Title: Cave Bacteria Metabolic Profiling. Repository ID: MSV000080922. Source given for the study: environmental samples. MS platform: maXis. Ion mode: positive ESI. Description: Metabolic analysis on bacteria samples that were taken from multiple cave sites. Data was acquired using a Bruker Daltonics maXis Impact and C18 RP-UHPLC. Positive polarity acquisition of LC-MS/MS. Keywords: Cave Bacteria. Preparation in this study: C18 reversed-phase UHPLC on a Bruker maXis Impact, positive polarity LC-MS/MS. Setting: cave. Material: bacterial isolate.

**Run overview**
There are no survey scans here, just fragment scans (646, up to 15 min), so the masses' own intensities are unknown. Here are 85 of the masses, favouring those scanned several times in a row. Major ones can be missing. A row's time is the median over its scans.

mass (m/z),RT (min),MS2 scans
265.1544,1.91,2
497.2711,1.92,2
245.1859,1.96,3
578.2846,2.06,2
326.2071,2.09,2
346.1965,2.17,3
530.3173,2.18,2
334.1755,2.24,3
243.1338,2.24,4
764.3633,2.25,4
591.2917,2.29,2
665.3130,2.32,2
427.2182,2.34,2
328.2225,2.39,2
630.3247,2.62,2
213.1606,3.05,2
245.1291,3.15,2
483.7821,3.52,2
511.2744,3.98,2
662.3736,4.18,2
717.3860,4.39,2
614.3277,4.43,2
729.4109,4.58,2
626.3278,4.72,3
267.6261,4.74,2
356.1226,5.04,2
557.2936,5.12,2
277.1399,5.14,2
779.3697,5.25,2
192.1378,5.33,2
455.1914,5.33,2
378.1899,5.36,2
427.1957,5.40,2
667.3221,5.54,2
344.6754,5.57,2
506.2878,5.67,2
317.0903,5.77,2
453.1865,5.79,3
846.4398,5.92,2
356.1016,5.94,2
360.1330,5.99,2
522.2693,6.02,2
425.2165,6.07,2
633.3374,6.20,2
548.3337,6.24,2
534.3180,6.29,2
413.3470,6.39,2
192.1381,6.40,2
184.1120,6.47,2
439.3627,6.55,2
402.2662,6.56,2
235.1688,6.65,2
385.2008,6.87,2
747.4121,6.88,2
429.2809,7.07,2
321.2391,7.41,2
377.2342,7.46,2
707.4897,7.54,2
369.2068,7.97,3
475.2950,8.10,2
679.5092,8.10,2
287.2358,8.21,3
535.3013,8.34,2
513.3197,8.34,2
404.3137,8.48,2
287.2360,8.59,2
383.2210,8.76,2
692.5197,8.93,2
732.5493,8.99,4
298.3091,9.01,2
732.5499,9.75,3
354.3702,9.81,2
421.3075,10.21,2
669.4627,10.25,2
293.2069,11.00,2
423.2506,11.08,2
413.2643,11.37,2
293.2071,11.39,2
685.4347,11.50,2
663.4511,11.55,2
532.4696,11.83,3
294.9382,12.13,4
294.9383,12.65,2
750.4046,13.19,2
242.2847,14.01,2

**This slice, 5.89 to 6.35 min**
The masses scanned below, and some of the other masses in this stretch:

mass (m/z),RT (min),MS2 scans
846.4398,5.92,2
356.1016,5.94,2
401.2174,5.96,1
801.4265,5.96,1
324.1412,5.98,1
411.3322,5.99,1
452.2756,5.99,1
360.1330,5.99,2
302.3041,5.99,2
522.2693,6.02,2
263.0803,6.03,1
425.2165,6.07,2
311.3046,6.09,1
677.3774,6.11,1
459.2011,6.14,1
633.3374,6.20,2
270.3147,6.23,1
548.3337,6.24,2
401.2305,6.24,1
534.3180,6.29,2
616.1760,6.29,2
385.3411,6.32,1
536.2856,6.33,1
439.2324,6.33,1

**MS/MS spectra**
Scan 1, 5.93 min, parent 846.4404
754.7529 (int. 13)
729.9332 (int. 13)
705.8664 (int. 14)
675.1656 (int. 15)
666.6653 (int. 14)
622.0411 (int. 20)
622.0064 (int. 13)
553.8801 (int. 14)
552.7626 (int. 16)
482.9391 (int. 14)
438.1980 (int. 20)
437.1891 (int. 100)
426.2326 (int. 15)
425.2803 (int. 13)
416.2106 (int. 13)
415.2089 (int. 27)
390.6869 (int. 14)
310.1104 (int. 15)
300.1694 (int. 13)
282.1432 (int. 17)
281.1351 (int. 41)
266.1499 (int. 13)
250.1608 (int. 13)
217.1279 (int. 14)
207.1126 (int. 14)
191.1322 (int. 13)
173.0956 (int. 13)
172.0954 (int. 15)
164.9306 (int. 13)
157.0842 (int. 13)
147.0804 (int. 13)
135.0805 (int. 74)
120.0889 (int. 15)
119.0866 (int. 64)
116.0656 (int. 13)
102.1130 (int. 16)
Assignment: Ion formula probably C48H64NO12+. Another ion of the same compound would help confirm this. Estimated probability 0.70.
Peak assignments:
m/z 119.0866 C9H11+
m/z 135.0805 C9H11O+
m/z 147.0804 C10H11O+
m/z 157.0842 C8H13O3+
m/z 172.0954 C8H14NO3+
m/z 173.0956 C12H13O+
m/z 250.1608 C18H20N+
m/z 281.1351 C22H17+
m/z 425.2803 C31H37O+
m/z 437.1891 C33H25O+
m/z 438.1980 C18H32NO11+

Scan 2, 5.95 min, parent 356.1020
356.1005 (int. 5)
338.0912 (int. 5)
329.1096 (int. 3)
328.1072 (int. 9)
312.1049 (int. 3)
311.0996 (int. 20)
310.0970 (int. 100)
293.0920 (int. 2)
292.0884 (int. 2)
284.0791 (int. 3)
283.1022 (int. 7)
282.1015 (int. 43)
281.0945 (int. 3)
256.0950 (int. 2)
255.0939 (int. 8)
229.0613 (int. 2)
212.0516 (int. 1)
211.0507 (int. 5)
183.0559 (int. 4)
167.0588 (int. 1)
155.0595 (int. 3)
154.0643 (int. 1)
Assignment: Likely formula C21H13N3O3 ([M+H]+, ion C21H14N3O3+). Estimated probability 0.99.
Peak assignments:
m/z 211.0507 C12H7N2O2+
m/z 255.0939 C18H11N2+
m/z 282.1015 C19H12N3+ (loss of C2H2O3)
m/z 310.0970 C20H12N3O+ (loss of CH2O2)
m/z 328.1072 C20H14N3O2+ (loss of CO)
m/z 338.0912 C21H12N3O2+ (loss of H2O)
m/z 356.1005 C21H14N3O3+ precursor
Structure candidates for C21H13N3O3 [M+H]+, most likely first:
43% Pityriacitrin B, O=C(O)c1cc2c([nH]c3ccccc32)c(C(=O)c2c[nH]c3ccccc23)n1
10% O=C(O)c1cc2c([nH]c3ccccc32)c(=O)c(-c2c[nH]c3ccccc23)n1
47% none of these

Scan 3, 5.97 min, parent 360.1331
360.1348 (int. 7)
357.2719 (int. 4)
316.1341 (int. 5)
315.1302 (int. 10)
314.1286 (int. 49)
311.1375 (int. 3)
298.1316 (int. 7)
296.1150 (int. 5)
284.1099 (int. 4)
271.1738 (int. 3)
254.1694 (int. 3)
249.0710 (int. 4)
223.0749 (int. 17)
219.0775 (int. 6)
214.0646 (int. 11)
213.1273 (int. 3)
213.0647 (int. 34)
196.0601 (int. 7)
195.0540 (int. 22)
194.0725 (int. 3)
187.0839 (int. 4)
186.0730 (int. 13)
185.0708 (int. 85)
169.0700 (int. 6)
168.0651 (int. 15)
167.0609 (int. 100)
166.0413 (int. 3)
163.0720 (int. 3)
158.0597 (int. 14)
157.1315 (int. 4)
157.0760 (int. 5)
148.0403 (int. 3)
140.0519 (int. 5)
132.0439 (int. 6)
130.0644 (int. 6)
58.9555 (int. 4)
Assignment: Likely O=C(NC(Cc1ccccc1)C(=O)O)c1nccc2c1[nH]c1ccccc12 (C21H17N3O3, [M+H]+). Estimated probability 0.72. Likely class: Carboxylic acids and derivatives.
Peak assignments:
m/z 130.0644 C9H8N+
m/z 132.0439 C8H6NO+
m/z 157.0760 C10H9N2+
m/z 158.0597 C10H8NO+
m/z 167.0609 C11H7N2+ from *c1nccc2c1[nH]c1ccccc12
m/z 185.0708 C11H9N2O+
m/z 195.0540 C12H7N2O+ from *C(=O)c1nccc2c1[nH]c1ccccc12
m/z 213.0647 C12H9N2O2+
m/z 219.0775 C11H11N2O3+
m/z 223.0749 C15H11O2+
m/z 284.1099 C20H14NO+ (loss of CH4N2O2)
m/z 314.1286 C20H16N3O+ (loss of CH2O2)
m/z 360.1348 C21H18N3O3+ precursor
Structure candidates for C21H17N3O3 [M+H]+, most likely first:
72% O=C(NC(Cc1ccccc1)C(=O)O)c1nccc2c1[nH]c1ccccc12
6% O=C(NC(Cc1ccccc1)C(=O)O)c1cc2c(cn1)[nH]c1ccccc12
22% none of these

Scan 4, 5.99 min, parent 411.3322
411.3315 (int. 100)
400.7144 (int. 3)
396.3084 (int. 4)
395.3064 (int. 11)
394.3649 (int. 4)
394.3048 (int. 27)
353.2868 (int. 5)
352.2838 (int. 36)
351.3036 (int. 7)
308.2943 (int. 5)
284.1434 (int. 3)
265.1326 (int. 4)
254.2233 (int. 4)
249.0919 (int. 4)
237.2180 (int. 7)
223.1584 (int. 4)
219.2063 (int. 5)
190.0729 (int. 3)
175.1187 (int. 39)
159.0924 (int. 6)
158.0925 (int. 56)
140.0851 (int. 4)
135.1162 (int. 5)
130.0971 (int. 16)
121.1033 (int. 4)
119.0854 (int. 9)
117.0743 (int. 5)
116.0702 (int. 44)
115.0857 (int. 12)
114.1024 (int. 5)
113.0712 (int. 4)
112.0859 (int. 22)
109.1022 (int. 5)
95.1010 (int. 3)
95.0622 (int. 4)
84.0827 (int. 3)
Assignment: Likely formula C22H42N4O3 ([M+H]+, ion C22H43N4O3+). Estimated probability 0.96. Likely class: Carboxylic acids and derivatives.
Peak assignments:
m/z 84.0827 C5H10N+
m/z 95.0622 C5H7N2+
m/z 109.1022 C8H13+
m/z 112.0859 C5H10N3+
m/z 113.0712 C5H9N2O+
m/z 114.1024 C5H12N3+
m/z 115.0857 C5H11N2O+
m/z 116.0702 C5H10NO2+
m/z 119.0854 C9H11+
m/z 130.0971 C5H12N3O+
m/z 135.1162 C10H15+
m/z 158.0925 C6H12N3O2+
m/z 159.0924 C10H11N2+
m/z 175.1187 C6H15N4O2+
m/z 219.2063 C11H27N2O2+
m/z 254.2233 C14H28N3O+
m/z 308.2943 C20H38NO+
m/z 351.3036 C21H39N2O2+ (loss of CH4N2O)
m/z 352.2838 C21H38NO3+ (loss of CH5N3)
m/z 394.3048 C22H40N3O3+ (loss of NH3)
m/z 411.3315 C22H43N4O3+ precursor

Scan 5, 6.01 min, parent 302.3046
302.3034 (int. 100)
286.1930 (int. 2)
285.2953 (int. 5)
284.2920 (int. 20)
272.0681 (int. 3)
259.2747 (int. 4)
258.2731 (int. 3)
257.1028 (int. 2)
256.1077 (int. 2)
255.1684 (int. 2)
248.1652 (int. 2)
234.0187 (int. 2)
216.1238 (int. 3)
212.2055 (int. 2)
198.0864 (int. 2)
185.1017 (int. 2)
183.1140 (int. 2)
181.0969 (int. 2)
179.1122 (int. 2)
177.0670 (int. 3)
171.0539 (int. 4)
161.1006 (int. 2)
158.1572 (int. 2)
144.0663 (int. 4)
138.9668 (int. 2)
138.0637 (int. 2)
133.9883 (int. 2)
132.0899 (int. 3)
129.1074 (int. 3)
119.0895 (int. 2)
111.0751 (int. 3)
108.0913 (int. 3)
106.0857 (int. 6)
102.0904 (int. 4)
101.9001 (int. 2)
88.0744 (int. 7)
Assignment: The ion is C18H40NO2+.

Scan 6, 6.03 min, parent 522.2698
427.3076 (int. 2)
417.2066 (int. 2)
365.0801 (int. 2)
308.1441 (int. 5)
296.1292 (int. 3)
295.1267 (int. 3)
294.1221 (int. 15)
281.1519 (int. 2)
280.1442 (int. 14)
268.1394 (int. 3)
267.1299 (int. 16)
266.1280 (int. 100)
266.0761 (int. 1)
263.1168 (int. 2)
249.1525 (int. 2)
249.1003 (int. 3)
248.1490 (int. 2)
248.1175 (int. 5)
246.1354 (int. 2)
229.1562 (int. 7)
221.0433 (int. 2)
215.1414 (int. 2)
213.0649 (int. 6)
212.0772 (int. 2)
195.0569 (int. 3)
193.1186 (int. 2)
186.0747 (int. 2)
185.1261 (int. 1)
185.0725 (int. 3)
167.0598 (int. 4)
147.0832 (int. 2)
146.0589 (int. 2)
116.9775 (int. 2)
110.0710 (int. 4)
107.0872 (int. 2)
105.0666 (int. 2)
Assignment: Likely formula C28H35N5O5 ([M+H]+, ion C28H36N5O5+). Estimated probability 0.72.
Peak assignments:
m/z 110.0710 C5H8N3+
m/z 167.0598 C11H7N2+
m/z 213.0649 C12H9N2O2+
m/z 248.1175 C16H14N3+
m/z 280.1442 C17H18N3O+

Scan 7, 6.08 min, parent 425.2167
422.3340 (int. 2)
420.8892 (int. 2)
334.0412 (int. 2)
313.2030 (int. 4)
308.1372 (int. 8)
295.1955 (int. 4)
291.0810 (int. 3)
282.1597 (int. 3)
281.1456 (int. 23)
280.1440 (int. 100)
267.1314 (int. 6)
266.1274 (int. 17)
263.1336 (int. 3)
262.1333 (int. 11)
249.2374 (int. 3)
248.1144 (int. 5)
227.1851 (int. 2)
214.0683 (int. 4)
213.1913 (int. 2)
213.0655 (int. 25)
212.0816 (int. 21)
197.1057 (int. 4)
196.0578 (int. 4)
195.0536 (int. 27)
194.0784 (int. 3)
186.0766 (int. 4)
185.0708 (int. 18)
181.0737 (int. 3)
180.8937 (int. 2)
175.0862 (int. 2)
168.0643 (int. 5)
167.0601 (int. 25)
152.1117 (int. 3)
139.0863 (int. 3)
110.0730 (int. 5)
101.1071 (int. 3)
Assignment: Likely formula C23H28N4O4 ([M+H]+, ion C23H29N4O4+). Estimated probability 0.97. Likely class: Carboxylic acids and derivatives.
Peak assignments:
m/z 167.0601 C11H7N2+
m/z 185.0708 C11H9N2O+
m/z 212.0816 C12H10N3O+
m/z 213.0655 C12H9N2O2+
m/z 262.1333 C17H16N3+
m/z 266.1274 C16H16N3O+
m/z 280.1440 C17H18N3O+
m/z 295.1955 C18H23N4+
m/z 308.1372 C18H18N3O2+
Structure candidates for C23H28N4O4 [M+H]+, most likely first:
22% CC(C)CC(NC(=O)c1cc2c(cn1)[nH]c1ccccc12)C(=O)NC(C(=O)O)C(C)C
19% CCC(C)C(NC(=O)c1cc2c(cn1)[nH]c1ccccc12)C(=O)NC(C(=O)O)C(C)C
59% none of these

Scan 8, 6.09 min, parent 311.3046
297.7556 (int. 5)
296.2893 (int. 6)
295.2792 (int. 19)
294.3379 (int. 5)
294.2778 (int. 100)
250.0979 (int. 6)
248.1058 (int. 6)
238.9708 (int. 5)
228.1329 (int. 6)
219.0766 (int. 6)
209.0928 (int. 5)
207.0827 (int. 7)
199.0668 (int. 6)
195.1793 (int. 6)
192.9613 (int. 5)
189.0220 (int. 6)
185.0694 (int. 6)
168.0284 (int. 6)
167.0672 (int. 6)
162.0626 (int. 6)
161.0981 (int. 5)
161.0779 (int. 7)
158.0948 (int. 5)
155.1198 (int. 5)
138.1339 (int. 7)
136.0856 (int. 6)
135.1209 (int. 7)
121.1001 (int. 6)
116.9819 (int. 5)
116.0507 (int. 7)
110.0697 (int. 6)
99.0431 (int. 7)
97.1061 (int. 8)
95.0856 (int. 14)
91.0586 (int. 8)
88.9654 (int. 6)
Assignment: A weak lead: FA 15:1 amide of putrescine, C19H38N2O, [M+H]+. Estimated probability 0.58.
Peak assignments:
m/z 95.0856 C7H11+
m/z 121.1001 C9H13+
m/z 155.1198 C8H15N2O+
m/z 294.2778 C19H36NO+ (loss of NH3)

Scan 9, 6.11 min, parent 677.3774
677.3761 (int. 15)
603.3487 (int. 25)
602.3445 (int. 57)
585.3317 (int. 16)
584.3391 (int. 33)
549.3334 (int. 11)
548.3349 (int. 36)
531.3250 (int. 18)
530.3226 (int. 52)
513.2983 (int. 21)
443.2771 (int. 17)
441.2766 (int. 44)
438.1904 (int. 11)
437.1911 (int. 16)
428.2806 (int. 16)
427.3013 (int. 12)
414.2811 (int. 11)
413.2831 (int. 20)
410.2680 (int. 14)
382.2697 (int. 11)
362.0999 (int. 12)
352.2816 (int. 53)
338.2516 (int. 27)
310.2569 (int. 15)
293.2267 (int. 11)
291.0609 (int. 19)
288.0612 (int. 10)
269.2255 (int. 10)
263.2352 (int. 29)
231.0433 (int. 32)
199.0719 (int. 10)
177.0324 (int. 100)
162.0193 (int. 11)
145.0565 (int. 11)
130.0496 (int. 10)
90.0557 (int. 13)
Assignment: Losses from the precursor: C2H5NO2 to 602.3445, C5H7NO3 to 548.3349. Low-mass fragments fit 90.0557 C3H8NO2+. Formula: undetermined. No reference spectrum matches.

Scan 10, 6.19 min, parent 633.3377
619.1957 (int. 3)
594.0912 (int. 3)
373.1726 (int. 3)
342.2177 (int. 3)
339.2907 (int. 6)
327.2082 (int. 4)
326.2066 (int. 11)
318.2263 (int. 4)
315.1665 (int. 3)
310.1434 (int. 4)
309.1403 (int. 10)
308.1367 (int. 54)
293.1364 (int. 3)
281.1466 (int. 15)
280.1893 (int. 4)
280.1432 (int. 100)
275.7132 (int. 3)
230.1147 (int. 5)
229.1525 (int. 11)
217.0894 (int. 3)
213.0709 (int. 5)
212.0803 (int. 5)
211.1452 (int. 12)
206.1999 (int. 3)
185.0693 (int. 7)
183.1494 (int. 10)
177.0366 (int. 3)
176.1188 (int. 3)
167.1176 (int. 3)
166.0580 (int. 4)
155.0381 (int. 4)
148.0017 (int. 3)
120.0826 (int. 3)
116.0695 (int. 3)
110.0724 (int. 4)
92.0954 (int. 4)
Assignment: Ion formula probably C27H49N6O11+. This spectrum alone may not be enough to confirm it. Estimated probability 0.55.
Peak assignments:
m/z 183.1494 C10H19N2O+
m/z 211.1452 C11H19N2O2+
m/z 229.1525 C11H21N2O3+
m/z 230.1147 C9H16N3O4+

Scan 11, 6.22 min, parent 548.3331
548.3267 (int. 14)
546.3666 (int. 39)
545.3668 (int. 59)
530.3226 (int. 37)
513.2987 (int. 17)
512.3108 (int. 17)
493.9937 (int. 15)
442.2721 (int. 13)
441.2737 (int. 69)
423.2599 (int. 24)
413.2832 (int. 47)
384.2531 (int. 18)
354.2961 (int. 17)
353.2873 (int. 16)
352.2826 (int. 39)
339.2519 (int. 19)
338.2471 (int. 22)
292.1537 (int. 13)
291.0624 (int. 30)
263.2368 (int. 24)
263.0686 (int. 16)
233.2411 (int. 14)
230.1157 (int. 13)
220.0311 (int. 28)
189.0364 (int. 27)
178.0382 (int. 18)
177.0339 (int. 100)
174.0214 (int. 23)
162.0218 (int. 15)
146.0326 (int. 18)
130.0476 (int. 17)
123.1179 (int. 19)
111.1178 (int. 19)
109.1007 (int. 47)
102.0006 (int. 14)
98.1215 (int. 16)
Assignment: Losses from the precursor: H2O to 530.3226, H2O + NH3 to 513.2987, 2 H2O to 512.3108. Low-mass fragments fit 123.1179 C9H15+, 111.1178 C8H15+. Formula: undetermined. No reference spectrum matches.

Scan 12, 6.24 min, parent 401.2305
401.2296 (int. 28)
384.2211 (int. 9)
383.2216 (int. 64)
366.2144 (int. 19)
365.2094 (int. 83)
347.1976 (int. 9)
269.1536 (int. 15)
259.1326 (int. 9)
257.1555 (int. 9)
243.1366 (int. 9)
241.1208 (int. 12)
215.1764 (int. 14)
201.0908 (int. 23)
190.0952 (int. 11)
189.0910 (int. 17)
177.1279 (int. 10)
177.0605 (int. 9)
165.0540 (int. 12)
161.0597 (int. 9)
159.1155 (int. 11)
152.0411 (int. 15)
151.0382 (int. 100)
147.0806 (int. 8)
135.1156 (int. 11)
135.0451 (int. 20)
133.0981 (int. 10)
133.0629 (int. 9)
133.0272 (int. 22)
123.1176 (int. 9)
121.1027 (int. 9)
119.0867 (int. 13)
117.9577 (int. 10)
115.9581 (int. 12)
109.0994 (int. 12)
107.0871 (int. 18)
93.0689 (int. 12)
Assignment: Ion formula probably C24H33O5+. Estimated probability 0.69.
Peak assignments:
m/z 93.0689 C7H9+
m/z 107.0871 C8H11+
m/z 109.0994 C8H13+
m/z 119.0867 C9H11+
m/z 121.1027 C9H13+
m/z 123.1176 C9H15+
m/z 133.0272 C8H5O2+
m/z 135.0451 C8H7O2+
m/z 135.1156 C10H15+
m/z 147.0806 C10H11O+
m/z 151.0382 C8H7O3+
m/z 159.1155 C12H15+
m/z 161.0597 C10H9O2+
m/z 165.0540 C9H9O3+
m/z 177.1279 C12H17O+
m/z 189.0910 C12H13O2+
m/z 201.0908 C13H13O2+
m/z 241.1208 C16H17O2+
m/z 243.1366 C16H19O2+
m/z 257.1555 C17H21O2+
m/z 259.1326 C16H19O3+
m/z 269.1536 C18H21O2+
m/z 347.1976 C24H27O2+ (loss of 3 H2O)
m/z 365.2094 C24H29O3+ (loss of 2 H2O)
m/z 383.2216 C24H31O4+ (loss of H2O)
m/z 401.2296 C24H33O5+ precursor
Structure candidates for C24H32O5 [M+H]+, most likely first:
24% Marinobufagenin, CC12CCC(O)CC1(O)CCC1C2CCC2(C)C(c3ccc(=O)oc3)CC3OC312
5% 12beta-hydroxyresibufogenin, CC12CCC(O)CC1CCC1C2CC(O)C2(C)C(c3ccc(=O)oc3)CC3OC312
4% Desacetylcinobufagin, CC12CCC(O)CC1CCC1C2CCC2(C)C(c3ccc(=O)oc3)C(O)C3OC132
67% none of these

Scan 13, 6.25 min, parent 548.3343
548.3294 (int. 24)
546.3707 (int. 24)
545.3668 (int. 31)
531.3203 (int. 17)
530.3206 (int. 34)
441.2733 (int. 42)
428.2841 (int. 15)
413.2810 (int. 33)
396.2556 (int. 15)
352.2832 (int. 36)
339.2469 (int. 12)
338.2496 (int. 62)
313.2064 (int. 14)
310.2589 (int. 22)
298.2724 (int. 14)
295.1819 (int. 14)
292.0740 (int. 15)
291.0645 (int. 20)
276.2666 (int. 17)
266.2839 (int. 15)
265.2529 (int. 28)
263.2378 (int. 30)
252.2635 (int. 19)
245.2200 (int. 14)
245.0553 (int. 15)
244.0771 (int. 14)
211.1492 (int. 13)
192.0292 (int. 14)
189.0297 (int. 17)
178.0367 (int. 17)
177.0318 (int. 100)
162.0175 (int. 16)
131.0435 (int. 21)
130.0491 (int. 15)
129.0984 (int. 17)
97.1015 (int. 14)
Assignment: Losses from the precursor: H2O to 530.3206. Low-mass fragments fit 97.1015 C7H13+. Formula candidates: C29H46N3O7+, score 0.15. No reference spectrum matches.

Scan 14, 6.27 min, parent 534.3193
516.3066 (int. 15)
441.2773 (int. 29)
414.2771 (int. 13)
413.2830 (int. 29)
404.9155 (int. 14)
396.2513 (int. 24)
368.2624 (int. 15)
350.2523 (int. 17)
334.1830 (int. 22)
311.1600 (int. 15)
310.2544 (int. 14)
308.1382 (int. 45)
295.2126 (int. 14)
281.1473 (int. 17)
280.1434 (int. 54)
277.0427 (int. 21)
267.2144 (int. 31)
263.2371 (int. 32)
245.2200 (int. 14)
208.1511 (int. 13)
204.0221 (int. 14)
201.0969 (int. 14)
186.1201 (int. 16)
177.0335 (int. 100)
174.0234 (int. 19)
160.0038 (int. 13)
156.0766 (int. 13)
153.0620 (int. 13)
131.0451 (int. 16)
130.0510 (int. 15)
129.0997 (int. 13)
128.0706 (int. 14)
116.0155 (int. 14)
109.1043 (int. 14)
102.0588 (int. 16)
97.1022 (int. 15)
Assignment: Losses from the precursor: H2O to 516.3066. Low-mass fragments fit 97.1022 C7H13+. Formula: undetermined. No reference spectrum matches.

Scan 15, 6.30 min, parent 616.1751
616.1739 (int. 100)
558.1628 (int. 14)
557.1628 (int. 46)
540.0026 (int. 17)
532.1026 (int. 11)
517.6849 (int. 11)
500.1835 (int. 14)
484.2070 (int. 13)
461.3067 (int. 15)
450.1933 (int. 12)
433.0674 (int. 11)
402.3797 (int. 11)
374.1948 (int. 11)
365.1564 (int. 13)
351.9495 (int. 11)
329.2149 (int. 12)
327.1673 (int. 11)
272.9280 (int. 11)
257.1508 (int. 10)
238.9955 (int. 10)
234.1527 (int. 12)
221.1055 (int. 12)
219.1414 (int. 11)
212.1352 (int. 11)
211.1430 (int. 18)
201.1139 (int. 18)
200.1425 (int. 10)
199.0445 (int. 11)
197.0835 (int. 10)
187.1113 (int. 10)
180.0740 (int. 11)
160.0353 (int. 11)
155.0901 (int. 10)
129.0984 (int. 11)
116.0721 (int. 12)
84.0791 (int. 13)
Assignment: Low-mass fragments fit 116.0721 C5H10NO2+, 84.0791 C5H10N+. Often a marker: 84.0791 (lysine or pipecolate immonium); isomers are possible. Formula: undetermined. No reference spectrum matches.

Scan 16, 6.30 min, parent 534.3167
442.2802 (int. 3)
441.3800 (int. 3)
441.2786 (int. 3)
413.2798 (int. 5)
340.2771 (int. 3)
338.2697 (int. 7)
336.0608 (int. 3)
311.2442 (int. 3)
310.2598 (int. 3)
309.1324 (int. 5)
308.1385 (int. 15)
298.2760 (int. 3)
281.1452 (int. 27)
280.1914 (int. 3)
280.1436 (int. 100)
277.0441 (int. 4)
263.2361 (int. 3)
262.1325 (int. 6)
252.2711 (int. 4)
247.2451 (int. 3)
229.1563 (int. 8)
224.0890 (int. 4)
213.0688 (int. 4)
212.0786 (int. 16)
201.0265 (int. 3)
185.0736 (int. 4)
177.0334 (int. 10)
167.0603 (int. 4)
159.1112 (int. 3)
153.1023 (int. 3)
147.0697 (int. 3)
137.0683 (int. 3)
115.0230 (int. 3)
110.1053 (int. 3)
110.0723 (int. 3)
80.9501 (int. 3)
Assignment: Formula candidates: C26H49NO8P+, score 0.13. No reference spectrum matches.

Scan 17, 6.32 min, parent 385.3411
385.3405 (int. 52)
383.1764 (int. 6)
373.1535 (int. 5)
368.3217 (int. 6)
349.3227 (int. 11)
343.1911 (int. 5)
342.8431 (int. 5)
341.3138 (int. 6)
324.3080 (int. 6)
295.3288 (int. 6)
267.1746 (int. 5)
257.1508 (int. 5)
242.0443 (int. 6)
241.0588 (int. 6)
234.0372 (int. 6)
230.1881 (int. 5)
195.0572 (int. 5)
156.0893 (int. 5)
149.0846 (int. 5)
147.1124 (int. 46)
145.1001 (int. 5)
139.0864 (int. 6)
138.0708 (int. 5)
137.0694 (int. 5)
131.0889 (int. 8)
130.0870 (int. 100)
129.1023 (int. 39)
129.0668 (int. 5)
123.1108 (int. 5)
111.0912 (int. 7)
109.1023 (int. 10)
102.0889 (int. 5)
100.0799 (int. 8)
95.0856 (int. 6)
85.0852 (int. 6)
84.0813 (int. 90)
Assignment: [M+H]+ of C22H44N2O3. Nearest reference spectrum Lys-C16:0, CCCCCCCCCCCCCCCC(=O)NC(CCCCN)C(=O)O; the fit is partial, so an isomer is as likely. Could also be CCCCCCCCCCCCCCCC(=O)NCCCCC(N)C(=O)O. Compound class: Organic acids and derivatives > Carboxylic acids and derivatives.
Peak assignments:
m/z 84.0813 C5H10N+
m/z 95.0856 C7H11+
m/z 109.1023 C8H13+
m/z 129.1023 C6H13N2O+
m/z 130.0870 C6H12NO2+
m/z 147.1124 C6H15N2O2+
m/z 385.3405 C22H45N2O3+ precursor

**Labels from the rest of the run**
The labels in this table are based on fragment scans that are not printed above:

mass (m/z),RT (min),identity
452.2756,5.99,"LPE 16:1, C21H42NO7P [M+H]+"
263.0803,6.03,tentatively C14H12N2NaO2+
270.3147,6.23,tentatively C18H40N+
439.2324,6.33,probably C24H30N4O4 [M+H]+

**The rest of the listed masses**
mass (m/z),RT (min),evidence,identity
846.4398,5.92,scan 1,tentatively C48H64NO12+
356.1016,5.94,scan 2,probably C21H13N3O3 [M+H]+
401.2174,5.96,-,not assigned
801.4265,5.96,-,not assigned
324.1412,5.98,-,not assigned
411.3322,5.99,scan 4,probably C22H42N4O3 [M+H]+
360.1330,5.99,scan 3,"likely O=C(NC(Cc1ccccc1)C(=O)O)c1nccc2c1[nH]c1ccccc12, C21H17N3O3 [M+H]+"
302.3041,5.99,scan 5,probably C18H40NO2+
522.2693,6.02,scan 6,probably C28H35N5O5 [M+H]+
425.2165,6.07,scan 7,probably C23H28N4O4 [M+H]+
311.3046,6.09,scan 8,"tentatively FA 15:1 amide of putrescine, C19H38N2O [M+H]+"
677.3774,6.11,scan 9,not assigned
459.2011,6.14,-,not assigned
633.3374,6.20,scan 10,tentatively C27H49N6O11+
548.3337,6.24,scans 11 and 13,not assigned
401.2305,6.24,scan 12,tentatively C24H33O5+
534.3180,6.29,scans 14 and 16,not assigned
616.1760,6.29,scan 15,not assigned
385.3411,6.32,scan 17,"tentatively Lys-C16:0 or an isomer, C22H44N2O3 [M+H]+"
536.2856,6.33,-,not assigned